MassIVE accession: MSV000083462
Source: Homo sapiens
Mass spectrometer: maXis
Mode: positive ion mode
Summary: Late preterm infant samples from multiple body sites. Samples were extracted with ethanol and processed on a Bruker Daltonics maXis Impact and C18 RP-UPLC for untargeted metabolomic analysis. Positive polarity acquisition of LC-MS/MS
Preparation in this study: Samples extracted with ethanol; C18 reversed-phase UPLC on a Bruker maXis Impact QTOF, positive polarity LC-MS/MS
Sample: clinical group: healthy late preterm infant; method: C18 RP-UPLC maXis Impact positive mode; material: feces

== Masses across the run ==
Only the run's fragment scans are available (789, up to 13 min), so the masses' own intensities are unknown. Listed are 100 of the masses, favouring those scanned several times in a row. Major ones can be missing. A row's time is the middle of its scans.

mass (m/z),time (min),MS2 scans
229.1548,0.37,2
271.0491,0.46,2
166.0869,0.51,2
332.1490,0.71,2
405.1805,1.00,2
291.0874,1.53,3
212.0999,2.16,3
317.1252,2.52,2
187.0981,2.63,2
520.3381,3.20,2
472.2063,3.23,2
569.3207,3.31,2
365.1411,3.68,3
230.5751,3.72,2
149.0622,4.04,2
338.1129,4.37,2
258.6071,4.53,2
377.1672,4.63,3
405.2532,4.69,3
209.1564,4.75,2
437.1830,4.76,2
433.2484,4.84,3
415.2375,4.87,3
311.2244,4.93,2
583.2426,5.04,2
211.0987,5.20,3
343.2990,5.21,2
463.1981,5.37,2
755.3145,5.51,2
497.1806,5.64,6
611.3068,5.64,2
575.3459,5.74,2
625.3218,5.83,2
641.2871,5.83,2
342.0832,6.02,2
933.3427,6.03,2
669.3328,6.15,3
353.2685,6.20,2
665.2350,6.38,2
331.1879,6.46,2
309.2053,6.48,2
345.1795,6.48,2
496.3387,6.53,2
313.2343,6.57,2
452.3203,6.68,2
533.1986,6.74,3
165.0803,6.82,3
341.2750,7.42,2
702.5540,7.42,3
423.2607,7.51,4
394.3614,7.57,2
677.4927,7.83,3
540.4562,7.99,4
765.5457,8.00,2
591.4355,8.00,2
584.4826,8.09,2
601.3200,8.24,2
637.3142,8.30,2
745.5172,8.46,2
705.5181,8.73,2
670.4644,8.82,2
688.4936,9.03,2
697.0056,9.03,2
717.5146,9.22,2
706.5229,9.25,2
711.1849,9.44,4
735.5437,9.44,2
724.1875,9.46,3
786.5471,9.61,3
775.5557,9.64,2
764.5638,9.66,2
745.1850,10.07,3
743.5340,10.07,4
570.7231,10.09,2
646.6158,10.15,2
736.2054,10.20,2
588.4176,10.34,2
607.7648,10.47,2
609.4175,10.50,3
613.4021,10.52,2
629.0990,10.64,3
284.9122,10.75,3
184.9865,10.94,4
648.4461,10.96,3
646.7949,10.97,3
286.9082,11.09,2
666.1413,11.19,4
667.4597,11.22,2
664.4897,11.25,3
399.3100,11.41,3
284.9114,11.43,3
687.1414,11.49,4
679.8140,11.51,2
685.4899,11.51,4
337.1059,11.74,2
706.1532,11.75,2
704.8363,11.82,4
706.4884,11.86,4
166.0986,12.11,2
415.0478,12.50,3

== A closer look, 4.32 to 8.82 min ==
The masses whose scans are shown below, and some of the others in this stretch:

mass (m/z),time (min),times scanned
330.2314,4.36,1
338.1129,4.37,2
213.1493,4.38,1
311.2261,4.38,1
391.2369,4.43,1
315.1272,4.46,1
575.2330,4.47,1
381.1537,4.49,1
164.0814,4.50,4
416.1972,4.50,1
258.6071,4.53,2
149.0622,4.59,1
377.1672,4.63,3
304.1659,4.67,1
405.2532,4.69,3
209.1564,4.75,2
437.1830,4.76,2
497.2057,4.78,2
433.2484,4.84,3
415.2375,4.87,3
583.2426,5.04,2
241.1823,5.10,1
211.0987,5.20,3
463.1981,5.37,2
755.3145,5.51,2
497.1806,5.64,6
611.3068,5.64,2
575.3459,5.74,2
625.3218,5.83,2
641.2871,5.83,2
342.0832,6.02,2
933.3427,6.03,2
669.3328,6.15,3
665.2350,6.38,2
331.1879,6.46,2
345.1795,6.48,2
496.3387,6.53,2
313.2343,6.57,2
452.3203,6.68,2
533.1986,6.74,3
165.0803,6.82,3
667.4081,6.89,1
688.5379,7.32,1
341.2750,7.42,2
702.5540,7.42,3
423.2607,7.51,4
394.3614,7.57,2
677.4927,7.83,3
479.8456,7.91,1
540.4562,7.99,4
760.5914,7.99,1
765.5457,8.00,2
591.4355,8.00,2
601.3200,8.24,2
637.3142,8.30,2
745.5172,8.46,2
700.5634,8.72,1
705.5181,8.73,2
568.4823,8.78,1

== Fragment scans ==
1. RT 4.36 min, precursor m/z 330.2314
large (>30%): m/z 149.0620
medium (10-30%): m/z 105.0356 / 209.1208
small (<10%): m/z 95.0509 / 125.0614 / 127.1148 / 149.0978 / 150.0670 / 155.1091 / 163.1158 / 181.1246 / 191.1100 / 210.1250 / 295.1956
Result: Ion C17H32NO5+, likely [M+NH4]+ of C17H28O5; structure open. A better scan would help confirm this. (p = 0.73).
Peaks:
  149.0978 = C10H13O+
  149.0620 = C9H9O2+
  125.0614 = C7H9O2+
  105.0356 = C7H5O+

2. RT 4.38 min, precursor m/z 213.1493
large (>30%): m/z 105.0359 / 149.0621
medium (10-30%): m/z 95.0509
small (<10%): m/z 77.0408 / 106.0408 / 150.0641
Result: Tentative composition C12H21O3+. This spectrum alone may not be enough to confirm it. (p = 0.69).
Peaks:
  105.0359 = C7H5O+
  95.0509 = C6H7O+
  77.0408 = C6H5+

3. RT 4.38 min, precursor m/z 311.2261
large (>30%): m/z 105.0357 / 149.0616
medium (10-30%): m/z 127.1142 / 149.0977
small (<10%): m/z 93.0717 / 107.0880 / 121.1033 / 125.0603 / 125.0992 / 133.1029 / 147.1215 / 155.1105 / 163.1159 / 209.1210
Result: Tentative composition C18H31O4+. (p = 0.72).
Peaks:
  209.1210 = C12H17O3+
  149.0977 = C10H13O+
  149.0616 = C9H9O2+
  133.1029 = C10H13+
  127.1142 = C8H15O+
  125.0603 = C7H9O2+
  121.1033 = C9H13+
  107.0880 = C8H11+
  105.0357 = C7H5O+
  93.0717 = C7H9+

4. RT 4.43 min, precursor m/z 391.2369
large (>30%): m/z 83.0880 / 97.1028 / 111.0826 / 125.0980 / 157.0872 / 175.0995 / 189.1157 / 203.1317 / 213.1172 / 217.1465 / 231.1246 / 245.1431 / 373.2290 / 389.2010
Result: Tentative composition C19H35O8+.
Peaks:
  373.2290 = C19H33O7+ loss of H2O
  231.1246 = C11H19O5+
  217.1465 = C11H21O4+
  189.1157 = C9H17O4+
  175.0995 = C8H15O4+
  157.0872 = C8H13O3+
  125.0980 = C8H13O+
  111.0826 = C7H11O+
  97.1028 = C7H13+
  83.0880 = C6H11+

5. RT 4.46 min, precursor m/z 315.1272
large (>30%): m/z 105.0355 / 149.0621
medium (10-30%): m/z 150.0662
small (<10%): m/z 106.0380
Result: Likely Diethylene glycol dibenzoate, O=C(OCCOCCOC(=O)c1ccccc1)c1ccccc1 or a close isomer (C18H18O5, [M+H]+). (p = 0.89).
Ranked candidates for C18H18O5 [M+H]+:
  0.48 Diethylene glycol dibenzoate, O=C(OCCOCCOC(=O)c1ccccc1)c1ccccc1
  0.52 none of these
Peaks:
  149.0621 = C9H9O2+
  105.0355 = C7H5O+

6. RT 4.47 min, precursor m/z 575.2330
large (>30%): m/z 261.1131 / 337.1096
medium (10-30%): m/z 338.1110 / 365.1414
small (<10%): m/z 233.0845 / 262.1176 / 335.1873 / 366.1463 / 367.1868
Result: Tentative composition C31H36NaO9+. (p = 0.60).
Peaks:
  367.1868 = C21H28NaO4+

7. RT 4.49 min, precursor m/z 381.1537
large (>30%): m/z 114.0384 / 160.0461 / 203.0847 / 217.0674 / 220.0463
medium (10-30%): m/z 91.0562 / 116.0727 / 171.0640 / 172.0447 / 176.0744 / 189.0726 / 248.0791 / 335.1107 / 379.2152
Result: Tentative composition C19H25O8+. This ion alone may not settle the call. Much of the strong signal is not assigned to this ion.

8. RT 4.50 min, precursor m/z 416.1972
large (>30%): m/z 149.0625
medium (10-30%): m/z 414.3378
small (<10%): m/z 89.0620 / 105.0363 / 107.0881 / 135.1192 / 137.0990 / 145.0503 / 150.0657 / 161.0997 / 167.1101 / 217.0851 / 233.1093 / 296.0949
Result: Tentative composition C19H30NO9+. A better scan would help confirm this. (p = 0.68).
Ranked candidates for C19H26O9 [M+NH4]+:
  0.12 O=C(O)CCC(=O)OCCOCCOCCOCCOC(=O)c1ccccc1 (in silico)
  0.88 none of these
Peaks:
  217.0851 = C13H13O3+
  149.0625 = C9H9O2+
  145.0503 = C6H9O4+
  135.1192 = C10H15+
  107.0881 = C8H11+
  89.0620 = C4H9O2+

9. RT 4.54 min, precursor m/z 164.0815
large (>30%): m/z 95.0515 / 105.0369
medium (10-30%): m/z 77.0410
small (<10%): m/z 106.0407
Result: Tentative composition C8H10N3O+. Much of the strong signal is not assigned to this ion.

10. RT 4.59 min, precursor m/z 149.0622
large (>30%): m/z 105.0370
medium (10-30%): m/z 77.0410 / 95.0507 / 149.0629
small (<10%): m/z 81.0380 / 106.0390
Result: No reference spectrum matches. Tentative formulas, best first: C6H13O2S+ 0.28.

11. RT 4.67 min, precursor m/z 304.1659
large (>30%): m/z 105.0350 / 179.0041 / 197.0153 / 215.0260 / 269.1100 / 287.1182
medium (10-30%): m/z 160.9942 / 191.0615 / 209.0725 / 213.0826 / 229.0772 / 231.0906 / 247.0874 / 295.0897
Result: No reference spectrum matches. No confident formula.

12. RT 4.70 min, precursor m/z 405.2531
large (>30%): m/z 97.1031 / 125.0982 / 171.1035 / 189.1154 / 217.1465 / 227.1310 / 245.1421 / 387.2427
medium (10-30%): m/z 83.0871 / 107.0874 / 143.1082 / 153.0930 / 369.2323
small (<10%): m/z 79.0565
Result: Tentative composition C20H37O8+.
Peaks:
  387.2427 = C20H35O7+ loss of H2O
  369.2323 = C20H33O6+ loss of 2 H2O
  245.1421 = C12H21O5+
  227.1310 = C12H19O4+
  217.1465 = C11H21O4+
  189.1154 = C9H17O4+
  171.1035 = C9H15O3+
  153.0930 = C9H13O2+
  143.1082 = C8H15O2+
  125.0982 = C8H13O+
  107.0874 = C8H11+
  97.1031 = C7H13+
  83.0871 = C6H11+
  79.0565 = C6H7+

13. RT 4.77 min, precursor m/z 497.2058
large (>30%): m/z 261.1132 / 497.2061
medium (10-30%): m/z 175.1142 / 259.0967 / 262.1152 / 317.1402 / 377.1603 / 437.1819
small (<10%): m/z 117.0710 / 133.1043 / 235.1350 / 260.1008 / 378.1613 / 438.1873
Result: Ion C22H34NaO11+, likely [M+Na]+ of C22H34O11; structure open. A better scan would help confirm this. (p = 0.76).
Peaks:
  497.2061 = C22H34NaO11+ (precursor)
  437.1819 = C20H30NaO9+ loss of C2H4O2
  317.1402 = C16H22NaO5+
  235.1350 = C14H19O3+
  175.1142 = C12H15O+
  117.0710 = C9H9+

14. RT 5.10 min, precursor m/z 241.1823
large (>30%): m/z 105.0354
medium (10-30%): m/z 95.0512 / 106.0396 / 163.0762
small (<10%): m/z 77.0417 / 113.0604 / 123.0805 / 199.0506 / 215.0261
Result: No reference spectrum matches. Tentative formulas, best first: C14H25O3+ 0.23.

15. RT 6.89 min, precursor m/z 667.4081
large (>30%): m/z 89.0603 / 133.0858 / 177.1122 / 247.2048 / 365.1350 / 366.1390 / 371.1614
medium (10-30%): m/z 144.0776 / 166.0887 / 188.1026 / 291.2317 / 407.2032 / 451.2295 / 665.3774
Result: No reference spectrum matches. No confident formula. Fragments with one fitting formula: 89.0603 C4H9O2+. Often a marker: 89.0603 (polyethylene glycol unit); isomers are possible.

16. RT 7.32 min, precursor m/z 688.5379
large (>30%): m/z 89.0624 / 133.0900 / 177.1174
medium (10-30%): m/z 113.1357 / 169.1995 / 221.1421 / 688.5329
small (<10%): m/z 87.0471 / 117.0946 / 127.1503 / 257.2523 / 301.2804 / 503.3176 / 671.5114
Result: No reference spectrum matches. No confident formula. Fragments with one fitting formula: 127.1503 C9H19+.

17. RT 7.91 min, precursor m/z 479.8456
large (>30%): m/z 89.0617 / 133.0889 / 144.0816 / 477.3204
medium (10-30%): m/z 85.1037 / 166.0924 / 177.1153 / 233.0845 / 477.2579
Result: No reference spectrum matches. No confident formula. Fragments with one fitting formula: 89.0617 C4H9O2+, 85.1037 C6H13+. Often a marker: 89.0617 (polyethylene glycol unit); isomers are possible.

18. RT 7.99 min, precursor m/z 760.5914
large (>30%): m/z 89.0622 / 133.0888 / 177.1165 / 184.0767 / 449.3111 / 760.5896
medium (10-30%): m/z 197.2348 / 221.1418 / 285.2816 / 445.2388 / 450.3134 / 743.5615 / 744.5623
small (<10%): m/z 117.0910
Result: Tentative composition C42H83NO8P+. A better scan would help confirm this. (p = 0.64).
Peaks:
  760.5896 = C42H83NO8P+ (precursor)
  744.5623 = C41H79NO8P+ loss of CH4
  743.5615 = C42H80O8P+ loss of NH3
  285.2816 = C18H37O2+
  221.1418 = C10H21O5+
  117.0910 = C6H13O2+

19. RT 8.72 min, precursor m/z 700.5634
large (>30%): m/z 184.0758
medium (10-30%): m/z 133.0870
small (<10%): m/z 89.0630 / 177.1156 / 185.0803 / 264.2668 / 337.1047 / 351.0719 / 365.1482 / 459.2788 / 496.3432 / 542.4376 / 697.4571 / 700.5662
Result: Tentatively the lipid PC O-32:1 (C40H80NO7P, [M+H-H2O]+). (p = 0.61).
Peaks:
  700.5662 = C40H79NO6P+ (precursor)
  542.4376 = C31H61NO4P+

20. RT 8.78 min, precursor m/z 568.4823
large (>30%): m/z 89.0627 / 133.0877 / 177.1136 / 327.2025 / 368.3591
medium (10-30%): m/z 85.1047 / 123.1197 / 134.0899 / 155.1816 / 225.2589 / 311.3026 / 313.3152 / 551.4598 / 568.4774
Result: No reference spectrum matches. No confident formula. Neutral losses: NH3 to 551.4598. Fragments with one fitting formula: 155.1816 C11H23+.

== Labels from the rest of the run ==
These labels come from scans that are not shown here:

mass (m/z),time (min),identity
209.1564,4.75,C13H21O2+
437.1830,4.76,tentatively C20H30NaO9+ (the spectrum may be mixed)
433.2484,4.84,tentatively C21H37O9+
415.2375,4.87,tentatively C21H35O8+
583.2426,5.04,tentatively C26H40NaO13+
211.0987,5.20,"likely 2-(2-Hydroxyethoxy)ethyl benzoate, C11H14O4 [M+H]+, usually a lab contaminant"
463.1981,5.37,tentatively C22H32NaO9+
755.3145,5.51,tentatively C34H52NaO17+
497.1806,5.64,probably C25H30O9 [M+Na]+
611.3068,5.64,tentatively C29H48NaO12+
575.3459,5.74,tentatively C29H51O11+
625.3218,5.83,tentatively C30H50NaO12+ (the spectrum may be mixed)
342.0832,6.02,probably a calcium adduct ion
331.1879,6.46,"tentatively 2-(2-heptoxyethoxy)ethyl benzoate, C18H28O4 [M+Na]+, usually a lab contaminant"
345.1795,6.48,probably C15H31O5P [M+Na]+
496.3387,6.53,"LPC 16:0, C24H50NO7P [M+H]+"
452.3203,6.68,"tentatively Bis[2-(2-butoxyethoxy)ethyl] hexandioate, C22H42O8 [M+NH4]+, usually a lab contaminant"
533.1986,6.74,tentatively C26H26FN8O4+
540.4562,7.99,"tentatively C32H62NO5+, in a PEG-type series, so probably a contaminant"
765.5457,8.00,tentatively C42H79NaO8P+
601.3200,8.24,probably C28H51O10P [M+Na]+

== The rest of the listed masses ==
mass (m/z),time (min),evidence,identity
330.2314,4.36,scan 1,probably C17H28O5 [M+NH4]+
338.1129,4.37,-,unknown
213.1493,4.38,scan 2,tentatively C12H21O3+
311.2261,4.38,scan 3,tentatively C18H31O4+
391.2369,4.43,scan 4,tentatively C19H35O8+
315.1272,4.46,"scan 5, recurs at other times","likely Diethylene glycol dibenzoate or an isomer, C18H18O5 [M+H]+, usually a lab contaminant (perhaps background, or a peak's tail)"
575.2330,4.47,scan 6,tentatively C31H36NaO9+
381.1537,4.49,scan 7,tentatively C19H25O8+ (the spectrum may be mixed)
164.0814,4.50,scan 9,tentatively C8H10N3O+ (the spectrum may be mixed)
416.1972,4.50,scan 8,tentatively C19H30NO9+
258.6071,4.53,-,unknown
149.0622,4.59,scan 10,unknown
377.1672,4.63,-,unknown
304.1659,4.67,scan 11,unknown
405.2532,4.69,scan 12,tentatively C20H37O8+
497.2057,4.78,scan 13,probably C22H34O11 [M+Na]+
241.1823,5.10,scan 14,unknown
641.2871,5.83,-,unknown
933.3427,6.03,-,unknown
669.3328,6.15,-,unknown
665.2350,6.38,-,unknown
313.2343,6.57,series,"probably an ethoxylated polymer, one of a series with steps of C2H4O"
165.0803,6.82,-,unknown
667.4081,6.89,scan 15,unknown
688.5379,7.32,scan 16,unknown
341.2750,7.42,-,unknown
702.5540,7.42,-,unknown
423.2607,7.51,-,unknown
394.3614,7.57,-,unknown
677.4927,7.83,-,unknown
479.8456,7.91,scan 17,unknown
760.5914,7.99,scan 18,"tentatively C42H83NO8P+, in a PEG-type series, so probably a contaminant"
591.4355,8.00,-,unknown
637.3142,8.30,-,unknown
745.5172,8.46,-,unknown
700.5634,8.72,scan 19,"tentatively PC O-32:1, C40H80NO7P [M+H-H2O]+"
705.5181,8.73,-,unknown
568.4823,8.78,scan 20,unknown